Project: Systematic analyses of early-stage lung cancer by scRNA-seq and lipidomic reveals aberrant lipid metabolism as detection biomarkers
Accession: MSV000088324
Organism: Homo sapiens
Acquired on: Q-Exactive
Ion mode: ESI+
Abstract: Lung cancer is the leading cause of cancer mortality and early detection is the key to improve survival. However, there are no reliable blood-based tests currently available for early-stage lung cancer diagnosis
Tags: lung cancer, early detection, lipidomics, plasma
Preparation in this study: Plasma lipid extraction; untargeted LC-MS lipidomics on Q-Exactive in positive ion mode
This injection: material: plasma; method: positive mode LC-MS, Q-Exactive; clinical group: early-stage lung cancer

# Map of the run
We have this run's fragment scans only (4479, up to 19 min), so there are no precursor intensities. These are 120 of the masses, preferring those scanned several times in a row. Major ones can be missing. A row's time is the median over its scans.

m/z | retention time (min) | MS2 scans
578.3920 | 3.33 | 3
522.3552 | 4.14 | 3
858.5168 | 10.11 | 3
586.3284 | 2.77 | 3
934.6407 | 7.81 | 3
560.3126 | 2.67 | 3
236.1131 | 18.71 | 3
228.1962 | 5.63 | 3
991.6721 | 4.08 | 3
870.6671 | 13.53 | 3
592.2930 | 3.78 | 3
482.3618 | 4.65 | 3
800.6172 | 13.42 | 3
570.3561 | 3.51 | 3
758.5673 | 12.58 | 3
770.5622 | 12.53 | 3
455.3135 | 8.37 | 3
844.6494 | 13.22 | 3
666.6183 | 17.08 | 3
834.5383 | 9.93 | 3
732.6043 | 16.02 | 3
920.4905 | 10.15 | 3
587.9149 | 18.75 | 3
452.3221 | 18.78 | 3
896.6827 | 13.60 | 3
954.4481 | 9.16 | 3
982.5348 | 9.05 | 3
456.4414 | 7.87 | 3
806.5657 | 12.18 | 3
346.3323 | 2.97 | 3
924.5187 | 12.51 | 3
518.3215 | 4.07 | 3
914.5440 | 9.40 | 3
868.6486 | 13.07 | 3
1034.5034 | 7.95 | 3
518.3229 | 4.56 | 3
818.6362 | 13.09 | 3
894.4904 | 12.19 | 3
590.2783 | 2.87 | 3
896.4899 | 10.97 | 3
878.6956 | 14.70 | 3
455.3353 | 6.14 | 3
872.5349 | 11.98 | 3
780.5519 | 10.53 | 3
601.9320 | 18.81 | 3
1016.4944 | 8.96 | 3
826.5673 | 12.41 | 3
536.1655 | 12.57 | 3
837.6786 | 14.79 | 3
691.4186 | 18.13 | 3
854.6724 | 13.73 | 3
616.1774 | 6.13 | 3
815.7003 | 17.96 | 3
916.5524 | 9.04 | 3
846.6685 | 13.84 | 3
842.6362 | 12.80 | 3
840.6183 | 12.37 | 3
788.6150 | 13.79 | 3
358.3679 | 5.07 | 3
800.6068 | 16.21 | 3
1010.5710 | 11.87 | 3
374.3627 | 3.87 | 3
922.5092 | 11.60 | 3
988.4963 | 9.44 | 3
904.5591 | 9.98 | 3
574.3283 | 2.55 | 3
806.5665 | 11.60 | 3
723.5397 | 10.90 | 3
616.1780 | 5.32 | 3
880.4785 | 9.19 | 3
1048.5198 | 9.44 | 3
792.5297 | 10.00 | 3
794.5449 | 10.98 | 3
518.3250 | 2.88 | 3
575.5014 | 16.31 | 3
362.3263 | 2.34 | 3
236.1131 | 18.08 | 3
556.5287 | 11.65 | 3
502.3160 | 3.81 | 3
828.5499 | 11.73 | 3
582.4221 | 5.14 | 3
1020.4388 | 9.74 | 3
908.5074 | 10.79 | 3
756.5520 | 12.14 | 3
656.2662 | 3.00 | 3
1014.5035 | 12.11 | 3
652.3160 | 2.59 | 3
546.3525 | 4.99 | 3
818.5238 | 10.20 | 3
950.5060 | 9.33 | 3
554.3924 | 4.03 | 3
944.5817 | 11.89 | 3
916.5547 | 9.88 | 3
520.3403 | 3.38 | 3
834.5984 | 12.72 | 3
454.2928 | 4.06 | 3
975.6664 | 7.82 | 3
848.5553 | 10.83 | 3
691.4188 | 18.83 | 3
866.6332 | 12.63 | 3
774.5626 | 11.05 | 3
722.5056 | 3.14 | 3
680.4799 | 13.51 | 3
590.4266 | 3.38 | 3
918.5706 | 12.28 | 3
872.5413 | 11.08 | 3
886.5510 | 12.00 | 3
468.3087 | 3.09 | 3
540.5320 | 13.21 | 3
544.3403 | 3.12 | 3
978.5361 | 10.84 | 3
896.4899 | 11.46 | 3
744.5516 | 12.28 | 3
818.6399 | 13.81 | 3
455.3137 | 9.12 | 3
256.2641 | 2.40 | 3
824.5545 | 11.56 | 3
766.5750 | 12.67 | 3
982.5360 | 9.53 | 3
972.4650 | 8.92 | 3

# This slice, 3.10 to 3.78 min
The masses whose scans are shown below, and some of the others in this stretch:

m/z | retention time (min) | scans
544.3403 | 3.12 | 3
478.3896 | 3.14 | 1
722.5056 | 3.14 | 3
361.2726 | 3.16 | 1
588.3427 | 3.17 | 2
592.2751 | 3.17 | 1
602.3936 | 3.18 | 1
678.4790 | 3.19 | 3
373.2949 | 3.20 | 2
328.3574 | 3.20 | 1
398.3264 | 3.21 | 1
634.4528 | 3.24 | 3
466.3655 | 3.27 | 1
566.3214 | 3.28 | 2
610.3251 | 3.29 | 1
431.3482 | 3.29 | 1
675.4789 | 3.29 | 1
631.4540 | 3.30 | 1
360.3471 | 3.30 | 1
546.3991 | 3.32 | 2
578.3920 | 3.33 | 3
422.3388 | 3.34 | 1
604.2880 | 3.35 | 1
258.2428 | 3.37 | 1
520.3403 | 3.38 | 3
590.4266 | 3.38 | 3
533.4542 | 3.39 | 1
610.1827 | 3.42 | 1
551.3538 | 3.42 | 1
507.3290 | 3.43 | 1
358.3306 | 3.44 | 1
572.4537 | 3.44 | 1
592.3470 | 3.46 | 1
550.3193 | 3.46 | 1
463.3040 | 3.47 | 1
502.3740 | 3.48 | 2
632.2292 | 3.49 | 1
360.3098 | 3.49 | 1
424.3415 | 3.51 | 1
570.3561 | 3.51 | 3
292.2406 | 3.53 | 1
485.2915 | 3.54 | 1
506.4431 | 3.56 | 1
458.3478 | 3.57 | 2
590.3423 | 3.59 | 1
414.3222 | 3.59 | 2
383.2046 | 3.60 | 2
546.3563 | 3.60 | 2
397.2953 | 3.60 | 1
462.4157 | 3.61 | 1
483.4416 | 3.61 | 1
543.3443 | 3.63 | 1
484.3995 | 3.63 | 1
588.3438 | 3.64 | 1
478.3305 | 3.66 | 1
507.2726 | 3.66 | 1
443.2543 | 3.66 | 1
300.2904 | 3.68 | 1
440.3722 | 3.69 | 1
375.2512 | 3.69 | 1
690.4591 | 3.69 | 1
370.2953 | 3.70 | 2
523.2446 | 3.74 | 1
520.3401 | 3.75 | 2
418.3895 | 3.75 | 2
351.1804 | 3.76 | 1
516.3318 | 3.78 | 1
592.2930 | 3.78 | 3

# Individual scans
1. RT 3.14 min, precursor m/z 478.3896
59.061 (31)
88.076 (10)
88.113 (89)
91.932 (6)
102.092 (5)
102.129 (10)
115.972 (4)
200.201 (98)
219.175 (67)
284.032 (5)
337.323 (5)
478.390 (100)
By mass alone: 102.129 C6H16N+, 88.113 C5H14N+, 88.076 C4H10NO+, 59.061 C2H7N2+.

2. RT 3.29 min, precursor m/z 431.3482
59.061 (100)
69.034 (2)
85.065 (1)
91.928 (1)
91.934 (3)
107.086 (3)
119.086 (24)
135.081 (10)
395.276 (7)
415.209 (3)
Ion formula probably C23H47N2O5+. This ion alone may not settle the call. Estimated probability 0.80.
Assigned peaks: 135.081 C9H11O+; 119.086 C9H11+; 59.061 C2H7N2+

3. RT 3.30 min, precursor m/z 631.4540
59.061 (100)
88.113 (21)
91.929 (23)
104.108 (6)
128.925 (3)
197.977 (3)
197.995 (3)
By mass alone: 104.108 C5H14NO+, 88.113 C5H14N+, 59.061 C2H7N2+.

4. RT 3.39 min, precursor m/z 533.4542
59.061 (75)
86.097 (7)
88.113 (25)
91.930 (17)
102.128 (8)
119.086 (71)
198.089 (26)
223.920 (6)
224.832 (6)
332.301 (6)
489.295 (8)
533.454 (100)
Ion formula C32H62NaO4+; adduct and structure open. This ion alone may not settle the call.

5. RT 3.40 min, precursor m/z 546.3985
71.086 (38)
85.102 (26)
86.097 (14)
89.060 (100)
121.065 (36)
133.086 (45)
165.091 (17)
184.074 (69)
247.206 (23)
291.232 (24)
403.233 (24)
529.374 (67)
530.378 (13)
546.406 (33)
Losses from the precursor: NH3 to 529.374. By mass alone: 89.060 C4H9O2+, 86.097 C5H12N+, 85.102 C6H13+, 71.086 C5H11+. Commonly read as 89.060 (polyethylene glycol unit), though other structures fit.

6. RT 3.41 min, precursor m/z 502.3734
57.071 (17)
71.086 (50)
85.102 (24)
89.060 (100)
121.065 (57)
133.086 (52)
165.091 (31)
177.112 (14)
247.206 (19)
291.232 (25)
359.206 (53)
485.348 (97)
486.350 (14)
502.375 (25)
Likely formula C27H48O7 ([M+NH4]+, ion C27H52NO7+). Estimated probability 0.97. Class: Benzene and substituted derivatives.
Assigned peaks: 502.375 C27H52NO7+ precursor; 485.348 C27H49O7+ (NH3 lost); 359.206 C18H31O7+ (C9H21N lost); 247.206 C17H27O+; 165.091 C10H13O2+; 121.065 C8H9O+; 85.102 C6H13+; 71.086 C5H11+; 57.071 C4H9+
Possible structures for C27H48O7 [M+NH4]+ (probability): CCCCCCC(C)(C)c1ccc(OCCOCCOCCOCCOCCOCCO)cc1 21%; CCCCCCCCCc1ccc(OCCOCCOCCOCCOCCOCCO)cc1 14%; other 65%

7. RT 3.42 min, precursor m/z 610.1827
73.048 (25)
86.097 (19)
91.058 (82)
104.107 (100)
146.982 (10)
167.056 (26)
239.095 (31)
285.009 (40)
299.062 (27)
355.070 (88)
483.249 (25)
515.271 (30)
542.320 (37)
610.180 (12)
Reads as siloxane background ion. This scan alone may not settle the call. Estimated probability 0.93.

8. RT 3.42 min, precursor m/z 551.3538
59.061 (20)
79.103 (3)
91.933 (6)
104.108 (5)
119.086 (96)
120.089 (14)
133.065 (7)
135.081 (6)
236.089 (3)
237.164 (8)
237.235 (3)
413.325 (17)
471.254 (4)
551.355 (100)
Tentatively CCCCCCCCCc1ccc(OCCOCCOCCOCCOCCOCCOCCO)cc1 (C29H52O8, [M+Na]+). This ion alone may not settle the call. Estimated probability 0.56.
Assigned peaks: 551.355 C29H52NaO8+ precursor; 135.081 C9H11O+; 133.065 C9H9O+; 119.086 C9H11+

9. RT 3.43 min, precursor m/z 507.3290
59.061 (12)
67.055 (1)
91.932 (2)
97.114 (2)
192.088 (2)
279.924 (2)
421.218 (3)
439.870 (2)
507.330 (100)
Appears at about the same time as scan 6, and the two masses fit one molecule, C27H48O7, as [M+NH4]+ there and [M+Na]+ here. The ion is then C27H48NaO7+.

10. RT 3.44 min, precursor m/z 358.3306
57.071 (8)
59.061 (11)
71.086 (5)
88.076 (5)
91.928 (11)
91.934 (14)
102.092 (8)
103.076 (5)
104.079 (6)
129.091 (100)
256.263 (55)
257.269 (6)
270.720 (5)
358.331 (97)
Ranked ion formulas (unconfirmed): C21H44NO3+, score 0.73. Top candidate: [M+H]+ of C21H43NO3. If C21H44NO3+: fragments: 256.263 C16H34NO+, 129.091 C7H13O2+, 103.076 C5H11O2+, 102.092 C5H12NO+, 88.076 C4H10NO+, 71.086 C5H11+, 57.071 C4H9+.

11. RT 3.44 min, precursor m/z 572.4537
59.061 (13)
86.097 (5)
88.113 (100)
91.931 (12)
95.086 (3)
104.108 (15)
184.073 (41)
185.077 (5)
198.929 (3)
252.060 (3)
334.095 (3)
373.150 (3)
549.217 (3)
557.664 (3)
By mass alone: 104.108 C5H14NO+, 88.113 C5H14N+, 86.097 C5H12N+, 59.061 C2H7N2+.

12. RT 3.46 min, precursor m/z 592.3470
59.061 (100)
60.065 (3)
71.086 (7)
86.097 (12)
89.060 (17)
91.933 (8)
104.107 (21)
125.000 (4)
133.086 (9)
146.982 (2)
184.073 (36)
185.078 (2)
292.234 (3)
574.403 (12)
By mass alone: 104.107 C5H14NO+, 89.060 C4H9O2+, 86.097 C5H12N+, 71.086 C5H11+, 59.061 C2H7N2+. Commonly read as 104.107 (choline), 89.060 (polyethylene glycol unit), though other structures fit.

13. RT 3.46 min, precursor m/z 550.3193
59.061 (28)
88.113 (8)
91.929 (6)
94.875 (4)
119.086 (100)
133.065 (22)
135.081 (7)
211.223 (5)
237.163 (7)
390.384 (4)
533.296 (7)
By mass alone: 119.086 C9H11+, 88.113 C5H14N+, 59.061 C2H7N2+. Ranked ion formulas (unconfirmed): C34H40N5O2+, score 0.08.

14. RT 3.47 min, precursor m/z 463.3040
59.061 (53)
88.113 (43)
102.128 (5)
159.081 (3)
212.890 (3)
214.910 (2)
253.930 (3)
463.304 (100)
Ion formula C25H44NaO6+; adduct and structure open. This ion alone may not settle the call.

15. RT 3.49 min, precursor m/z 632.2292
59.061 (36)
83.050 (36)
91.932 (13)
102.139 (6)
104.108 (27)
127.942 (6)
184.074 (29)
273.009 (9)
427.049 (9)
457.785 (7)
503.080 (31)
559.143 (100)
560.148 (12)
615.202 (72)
Losses from the precursor: NH3 to 615.202. By mass alone: 104.108 C5H14NO+, 59.061 C2H7N2+. Commonly read as 104.108 (choline), though other structures fit. Ranked ion formulas (unconfirmed): C26H38N3O15+, score 0.34.

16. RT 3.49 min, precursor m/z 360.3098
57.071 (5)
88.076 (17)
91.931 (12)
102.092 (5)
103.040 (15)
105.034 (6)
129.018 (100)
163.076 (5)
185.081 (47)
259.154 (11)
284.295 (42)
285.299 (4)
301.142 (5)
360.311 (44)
Ion formula probably C20H42NO4+.

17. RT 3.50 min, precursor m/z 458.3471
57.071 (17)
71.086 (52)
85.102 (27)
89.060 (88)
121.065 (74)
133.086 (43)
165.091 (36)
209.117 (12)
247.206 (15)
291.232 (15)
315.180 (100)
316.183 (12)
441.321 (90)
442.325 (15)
[M+NH4]+ of C25H44O6; a weak lead is CCCCCCC(C)(C)c1ccc(OCCOCCOCCOCCOCCO)cc1 or something close to it. Estimated probability 0.52. Class: Benzene and substituted derivatives.
Assigned peaks: 441.321 C25H45O6+ (NH3 lost); 315.180 C16H27O6+ (C9H21N lost); 247.206 C17H27O+; 209.117 C12H17O3+; 165.091 C10H13O2+; 121.065 C8H9O+; 85.102 C6H13+; 71.086 C5H11+; 57.071 C4H9+
Possible structures for C25H44O6 [M+NH4]+ (probability): CCCCCCC(C)(C)c1ccc(OCCOCCOCCOCCOCCO)cc1 40%; CCCCCCCCCc1ccc(OCCOCCOCCOCCOCCO)cc1 12%; CCC(C)CCC(CC)c1ccc(OCCOCCOCCOCCOCCO)cc1 3%; other 45%

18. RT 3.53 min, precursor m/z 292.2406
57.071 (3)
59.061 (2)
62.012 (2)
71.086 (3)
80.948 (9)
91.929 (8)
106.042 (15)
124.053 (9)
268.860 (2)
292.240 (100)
Ion formula probably C16H35ClNO+. Estimated probability 0.65.
Assigned peaks: 292.240 C16H35ClNO+ precursor; 124.053 C4H11ClNO+ (C12H24 lost); 106.042 C4H9ClN+ (C12H26O lost); 71.086 C5H11+; 57.071 C4H9+
Possible structures for C16H34ClNO [M+H]+ (probability): CCCCCCCCCCCCN(CCO)CCCl (in silico) 17%; other 83%

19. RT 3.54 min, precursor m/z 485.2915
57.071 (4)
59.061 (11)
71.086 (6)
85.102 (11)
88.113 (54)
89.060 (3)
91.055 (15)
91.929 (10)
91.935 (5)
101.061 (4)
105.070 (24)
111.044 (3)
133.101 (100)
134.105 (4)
Ion formula probably C29H41O6+. This ion alone may not settle the call. Estimated probability 0.81.
Assigned peaks: 133.101 C10H13+; 105.070 C8H9+; 91.055 C7H7+; 85.102 C6H13+; 71.086 C5H11+; 57.071 C4H9+

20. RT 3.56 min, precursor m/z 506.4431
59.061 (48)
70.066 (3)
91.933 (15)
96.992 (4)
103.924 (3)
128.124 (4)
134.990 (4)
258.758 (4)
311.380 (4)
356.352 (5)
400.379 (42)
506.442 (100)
By mass alone: 70.066 C4H8N+, 59.061 C2H7N2+.

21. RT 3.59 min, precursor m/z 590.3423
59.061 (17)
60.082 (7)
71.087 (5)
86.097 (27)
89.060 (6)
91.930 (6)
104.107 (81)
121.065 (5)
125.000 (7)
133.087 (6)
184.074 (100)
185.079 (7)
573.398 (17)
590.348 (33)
Likely formula C29H52NO9P ([M+H]+, ion C29H53NO9P+). Estimated probability 0.75.
Assigned peaks: 590.348 C29H53NO9P+ precursor; 184.074 C5H15NO4P+; 133.087 C6H13O3+; 125.000 C2H6O4P+; 121.065 C8H9O+; 104.107 C5H14NO+; 89.060 C4H9O2+; 86.097 C5H12N+; 71.087 C5H11+; 60.082 C3H10N+
Possible structures for C29H52NO9P [M+H]+ (probability): CCCCCCC=CC1C2CC(OO2)C1CC=CCCCCC(=O)OC(CO)COP(=O)([O-])OCC[N+](C)(C)C (in silico) 4%; C=CC1(C)CC(=O)C2C3(C)CCCC(C)(C)C3C(O)C(OCC(COP(=O)([O-])OCC[N+](C)(C)C)OC)C2(C)O1 4%; other 92%

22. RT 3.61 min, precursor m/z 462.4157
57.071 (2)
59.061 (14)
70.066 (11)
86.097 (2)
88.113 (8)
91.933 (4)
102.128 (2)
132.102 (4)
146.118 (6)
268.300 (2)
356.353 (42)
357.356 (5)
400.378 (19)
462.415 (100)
Ion formula probably C26H56NO5+. Estimated probability 0.57.
Assigned peaks: 462.415 C26H56NO5+ precursor; 400.378 C24H50NO3+ (C2H6O2 lost); 356.353 C22H46NO2+ (C4H10O3 lost); 268.300 C18H38N+ (C8H18O5 lost); 146.118 C7H16NO2+; 132.102 C6H14NO2+; 102.128 C6H16N+; 88.113 C5H14N+; 86.097 C5H12N+; 70.066 C4H8N+
Possible structures for C26H55NO5 [M+H]+ (probability): CCCCCCCCCCCCCCCCN(CCOCCO)CCOCCOCCO (in silico) 22%; other 78%

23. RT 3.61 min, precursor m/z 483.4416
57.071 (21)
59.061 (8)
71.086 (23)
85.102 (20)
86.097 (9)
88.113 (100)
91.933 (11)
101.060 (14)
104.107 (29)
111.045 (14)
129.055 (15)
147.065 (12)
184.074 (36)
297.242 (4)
By mass alone: 104.107 C5H14NO+, 88.113 C5H14N+, 86.097 C5H12N+, 85.102 C6H13+, 71.086 C5H11+, 59.061 C2H7N2+, 57.071 C4H9+. Commonly read as 104.107 (choline), though other structures fit.

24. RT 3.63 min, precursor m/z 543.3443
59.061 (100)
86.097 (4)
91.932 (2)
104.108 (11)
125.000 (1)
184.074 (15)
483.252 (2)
By mass alone: 104.108 C5H14NO+, 59.061 C2H7N2+.

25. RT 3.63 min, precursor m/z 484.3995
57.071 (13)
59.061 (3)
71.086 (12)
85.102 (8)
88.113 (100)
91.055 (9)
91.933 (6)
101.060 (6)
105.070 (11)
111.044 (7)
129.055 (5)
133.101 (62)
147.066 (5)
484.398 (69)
Ranked ion formulas (unconfirmed): C28H54NO5+, score 0.76. If C28H54NO5+: fragment formulas: 147.066 C6H11O4+, 133.101 C10H13+, 129.055 C6H9O3+, 111.044 C6H7O2+, 105.070 C8H9+, 101.060 C5H9O2+, 91.055 C7H7+, 88.113 C5H14N+, 85.102 C6H13+, 71.086 C5H11+, 57.071 C4H9+.

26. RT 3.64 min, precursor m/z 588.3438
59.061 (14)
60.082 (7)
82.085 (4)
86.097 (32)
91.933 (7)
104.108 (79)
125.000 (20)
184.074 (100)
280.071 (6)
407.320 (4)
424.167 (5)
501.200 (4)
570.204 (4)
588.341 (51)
By mass alone: 104.108 C5H14NO+, 86.097 C5H12N+, 60.082 C3H10N+, 59.061 C2H7N2+. Commonly read as 104.108 (choline), though other structures fit.

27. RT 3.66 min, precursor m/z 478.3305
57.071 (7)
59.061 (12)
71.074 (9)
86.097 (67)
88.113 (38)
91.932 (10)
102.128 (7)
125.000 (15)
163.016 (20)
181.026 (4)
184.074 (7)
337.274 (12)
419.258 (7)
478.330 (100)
Probably LPC 16:0, C24H50NO7P, as [M+H-H2O]+. Estimated probability 0.76.
Assigned peaks: 478.330 C24H49NO6P+ precursor; 419.258 C21H40O6P+ (C3H9N lost); 337.274 C21H37O3+; 184.074 C5H15NO4P+; 181.026 C5H10O5P+; 163.016 C5H8O4P+; 125.000 C2H6O4P+; 102.128 C6H16N+; 88.113 C5H14N+; 86.097 C5H12N+; 57.071 C4H9+

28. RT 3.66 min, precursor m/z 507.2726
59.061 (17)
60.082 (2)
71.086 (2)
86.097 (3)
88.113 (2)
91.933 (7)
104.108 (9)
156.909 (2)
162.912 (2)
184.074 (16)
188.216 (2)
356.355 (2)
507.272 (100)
By mass alone: 104.108 C5H14NO+, 88.113 C5H14N+, 86.097 C5H12N+, 71.086 C5H11+, 60.082 C3H10N+, 59.061 C2H7N2+. Commonly read as 104.108 (choline), though other structures fit.

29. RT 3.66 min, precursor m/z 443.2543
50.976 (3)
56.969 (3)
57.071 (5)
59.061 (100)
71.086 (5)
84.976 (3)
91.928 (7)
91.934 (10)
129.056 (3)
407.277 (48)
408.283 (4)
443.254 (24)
Ion formula probably C23H40O6P+. May be an in-source fragment. Much of the strong signal is not assigned to this ion.

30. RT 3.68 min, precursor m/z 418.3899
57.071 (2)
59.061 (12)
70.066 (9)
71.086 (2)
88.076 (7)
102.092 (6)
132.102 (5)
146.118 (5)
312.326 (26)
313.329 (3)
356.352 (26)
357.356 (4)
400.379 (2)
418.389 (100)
[M+H]+ of C24H51NO4; probably CCCCCCCCCCCCCCCCN(CCOCCO)CCOCCO or a near isomer. Estimated probability 0.75. Class: Organonitrogen compounds.
Assigned peaks: 418.389 C24H52NO4+ precursor; 400.379 C24H50NO3+ (H2O lost); 356.352 C22H46NO2+ (C2H6O2 lost); 312.326 C20H42NO+ (C4H10O3 lost); 146.118 C7H16NO2+; 132.102 C6H14NO2+; 102.092 C5H12NO+; 88.076 C4H10NO+; 71.086 C5H11+; 70.066 C4H8N+; 57.071 C4H9+

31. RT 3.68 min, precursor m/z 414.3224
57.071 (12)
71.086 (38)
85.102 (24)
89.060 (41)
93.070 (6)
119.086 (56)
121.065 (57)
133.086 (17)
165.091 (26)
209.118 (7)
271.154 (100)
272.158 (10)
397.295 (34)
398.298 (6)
[M+NH4]+ of C23H40O5; a weak lead is nonoxynol 4, CCCCCCCCCc1ccc(OCCOCCOCCOCCO)cc1 or something close to it. Estimated probability 0.51.
Assigned peaks: 397.295 C23H41O5+ (NH3 lost); 271.154 C14H23O5+ (C9H21N lost); 209.118 C12H17O3+; 165.091 C10H13O2+; 121.065 C8H9O+; 119.086 C9H11+; 93.070 C7H9+; 85.102 C6H13+; 71.086 C5H11+; 57.071 C4H9+

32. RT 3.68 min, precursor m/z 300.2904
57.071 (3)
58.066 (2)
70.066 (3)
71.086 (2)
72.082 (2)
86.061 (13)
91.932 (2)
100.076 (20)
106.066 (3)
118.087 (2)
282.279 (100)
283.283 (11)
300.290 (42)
A weak lead: SPB 18:1;O2, C18H37NO2, [M+H]+. Estimated probability 0.58.
Assigned peaks: 300.290 C18H38NO2+ precursor; 282.279 C18H36NO+ (H2O lost); 100.076 C5H10NO+; 86.061 C4H8NO+

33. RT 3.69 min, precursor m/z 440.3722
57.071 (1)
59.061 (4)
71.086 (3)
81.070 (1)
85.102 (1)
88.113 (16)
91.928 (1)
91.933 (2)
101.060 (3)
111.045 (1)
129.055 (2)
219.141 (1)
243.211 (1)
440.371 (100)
Appears at about the same time as scan 30, and the two masses fit one molecule, C24H51NO4, as [M+H]+ there and [M+Na]+ here. [M+Na]+ of C24H51NO4; probably CCCCCCCCCCCCCCCCN(CCOCCO)CCOCCO or a near isomer. Estimated probability 0.70. Class: Organonitrogen compounds. This ion alone may not settle the call.
Assigned peaks: 440.371 C24H51NNaO4+ precursor; 129.055 C6H9O3+; 111.045 C6H7O2+; 101.060 C5H9O2+; 88.113 C5H14N+; 85.102 C6H13+; 81.070 C6H9+; 71.086 C5H11+; 57.071 C4H9+

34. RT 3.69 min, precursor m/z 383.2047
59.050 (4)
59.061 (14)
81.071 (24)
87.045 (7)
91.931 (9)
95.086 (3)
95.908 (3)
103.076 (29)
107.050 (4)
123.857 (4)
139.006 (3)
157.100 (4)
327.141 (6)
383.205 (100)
By mass alone: 95.086 C7H11+, 87.045 C4H7O2+, 81.071 C6H9+, 59.061 C2H7N2+, 59.050 C3H7O+.

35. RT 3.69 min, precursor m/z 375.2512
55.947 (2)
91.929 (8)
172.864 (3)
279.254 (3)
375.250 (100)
Ion formula C21H36NaO4+; adduct and structure open. This ion alone may not settle the call.

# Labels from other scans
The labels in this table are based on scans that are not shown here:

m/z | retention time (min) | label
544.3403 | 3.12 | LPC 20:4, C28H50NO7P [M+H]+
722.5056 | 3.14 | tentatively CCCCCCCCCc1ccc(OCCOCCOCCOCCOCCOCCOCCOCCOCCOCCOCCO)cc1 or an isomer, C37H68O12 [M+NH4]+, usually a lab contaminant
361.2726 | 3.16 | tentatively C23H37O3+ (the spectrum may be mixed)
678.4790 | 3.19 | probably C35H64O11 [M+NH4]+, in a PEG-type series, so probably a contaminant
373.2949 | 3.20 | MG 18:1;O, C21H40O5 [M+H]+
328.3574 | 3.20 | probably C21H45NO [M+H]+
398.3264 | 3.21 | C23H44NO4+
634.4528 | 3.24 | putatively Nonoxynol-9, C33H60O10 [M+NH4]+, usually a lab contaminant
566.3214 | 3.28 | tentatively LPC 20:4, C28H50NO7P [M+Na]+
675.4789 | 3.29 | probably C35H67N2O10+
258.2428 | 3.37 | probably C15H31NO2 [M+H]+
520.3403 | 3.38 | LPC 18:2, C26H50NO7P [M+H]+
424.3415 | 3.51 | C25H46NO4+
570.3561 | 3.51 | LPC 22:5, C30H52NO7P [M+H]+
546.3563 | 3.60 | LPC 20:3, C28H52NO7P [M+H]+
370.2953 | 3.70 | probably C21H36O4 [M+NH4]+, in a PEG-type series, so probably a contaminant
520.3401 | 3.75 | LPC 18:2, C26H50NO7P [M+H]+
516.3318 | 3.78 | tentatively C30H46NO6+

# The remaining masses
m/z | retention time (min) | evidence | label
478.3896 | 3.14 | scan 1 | unassigned
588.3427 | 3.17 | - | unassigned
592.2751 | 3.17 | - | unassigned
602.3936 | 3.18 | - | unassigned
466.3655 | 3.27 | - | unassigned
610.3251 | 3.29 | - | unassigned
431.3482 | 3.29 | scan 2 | tentatively C23H47N2O5+
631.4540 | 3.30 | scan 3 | unassigned
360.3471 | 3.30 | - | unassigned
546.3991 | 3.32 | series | probably an ethoxylated polymer, in a series 44.026 Da apart in neutral mass
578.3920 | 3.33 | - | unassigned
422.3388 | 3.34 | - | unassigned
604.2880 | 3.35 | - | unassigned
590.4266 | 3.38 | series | probably an ethoxylated polymer, in a series 44.026 Da apart in neutral mass
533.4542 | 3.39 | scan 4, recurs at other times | probably C32H62NaO4+ (perhaps background, or a peak's tail)
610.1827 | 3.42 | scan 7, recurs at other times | probably a siloxane background ion (perhaps background, or a peak's tail)
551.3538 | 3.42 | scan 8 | tentatively CCCCCCCCCc1ccc(OCCOCCOCCOCCOCCOCCOCCO)cc1, C29H52O8 [M+Na]+, usually a lab contaminant
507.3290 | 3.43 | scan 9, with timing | probably [M+Na]+ of the molecule that gives 502.3740 (C27H48O7), in a PEG-type series, so probably a contaminant
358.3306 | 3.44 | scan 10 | unassigned
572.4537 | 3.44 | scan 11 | unassigned
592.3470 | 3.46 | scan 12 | unassigned
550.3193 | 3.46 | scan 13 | unassigned
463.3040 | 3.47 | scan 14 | probably C25H44NaO6+
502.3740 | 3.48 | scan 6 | probably C27H48O7 [M+NH4]+, in a PEG-type series, so probably a contaminant
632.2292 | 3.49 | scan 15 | unassigned
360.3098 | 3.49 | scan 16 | tentatively C20H42NO4+
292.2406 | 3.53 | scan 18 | tentatively C16H35ClNO+
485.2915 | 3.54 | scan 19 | tentatively C29H41O6+
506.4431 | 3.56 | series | probably an ethoxylated polymer, in a series 44.026 Da apart in neutral mass
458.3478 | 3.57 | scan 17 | tentatively CCCCCCC(C)(C)c1ccc(OCCOCCOCCOCCOCCO)cc1 or an isomer, C25H44O6 [M+NH4]+, usually a lab contaminant
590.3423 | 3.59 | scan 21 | probably C29H52NO9P [M+H]+
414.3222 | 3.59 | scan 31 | tentatively nonoxynol 4 or an isomer, C23H40O5 [M+NH4]+, usually a lab contaminant
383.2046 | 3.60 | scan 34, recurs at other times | unassigned (perhaps background, or a peak's tail)
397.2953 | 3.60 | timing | probably [M+H]+ of the molecule that gives 414.3222 (tentatively nonoxynol 4 or an isomer), usually a lab contaminant
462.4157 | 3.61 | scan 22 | tentatively C26H56NO5+, in a PEG-type series, so probably a contaminant
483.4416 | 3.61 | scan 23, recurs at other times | unassigned (perhaps background, or a peak's tail)
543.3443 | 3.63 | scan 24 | unassigned
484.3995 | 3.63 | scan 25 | unassigned
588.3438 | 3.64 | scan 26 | unassigned
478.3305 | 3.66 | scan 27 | likely LPC 16:0, C24H50NO7P [M+H-H2O]+
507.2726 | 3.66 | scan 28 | unassigned
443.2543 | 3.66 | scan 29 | tentatively C23H40O6P+ (the spectrum may be mixed)
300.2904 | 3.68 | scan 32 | tentatively SPB 18:1;O2, C18H37NO2 [M+H]+
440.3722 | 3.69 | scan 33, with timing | probably [M+Na]+ of the molecule that gives 418.3895 (likely CCCCCCCCCCCCCCCCN(CCOCCO)CCOCCO or an isomer), usually a lab contaminant
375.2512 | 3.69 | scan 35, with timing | probably [M+Na]+ of the molecule that gives 370.2953 (C21H36O4), in a PEG-type series, so probably a contaminant
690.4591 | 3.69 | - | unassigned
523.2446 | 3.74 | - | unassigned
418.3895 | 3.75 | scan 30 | likely CCCCCCCCCCCCCCCCN(CCOCCO)CCOCCO or an isomer, C24H51NO4 [M+H]+, usually a lab contaminant
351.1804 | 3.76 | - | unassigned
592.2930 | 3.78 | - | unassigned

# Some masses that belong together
- At 3.48 min, 2 masses probably come from one molecule, C27H48O7, in a PEG-type series, so probably a contaminant: 502.3740 [M+NH4]+ and 507.3290 [M+Na]+.
- At 3.59 min, 2 masses probably come from one molecule, tentatively nonoxynol 4 or an isomer (C23H40O5), usually a lab contaminant: 414.3222 [M+NH4]+ and 397.2953 [M+H]+.
- At 3.70 min, 2 masses probably come from one molecule, C21H36O4, in a PEG-type series, so probably a contaminant: 370.2953 [M+NH4]+ and 375.2512 [M+Na]+.
- At 3.75 min, 2 masses probably come from one molecule, likely CCCCCCCCCCCCCCCCN(CCOCCO)CCOCCO or an isomer (C24H51NO4), usually a lab contaminant: 418.3895 [M+H]+ and 440.3722 [M+Na]+.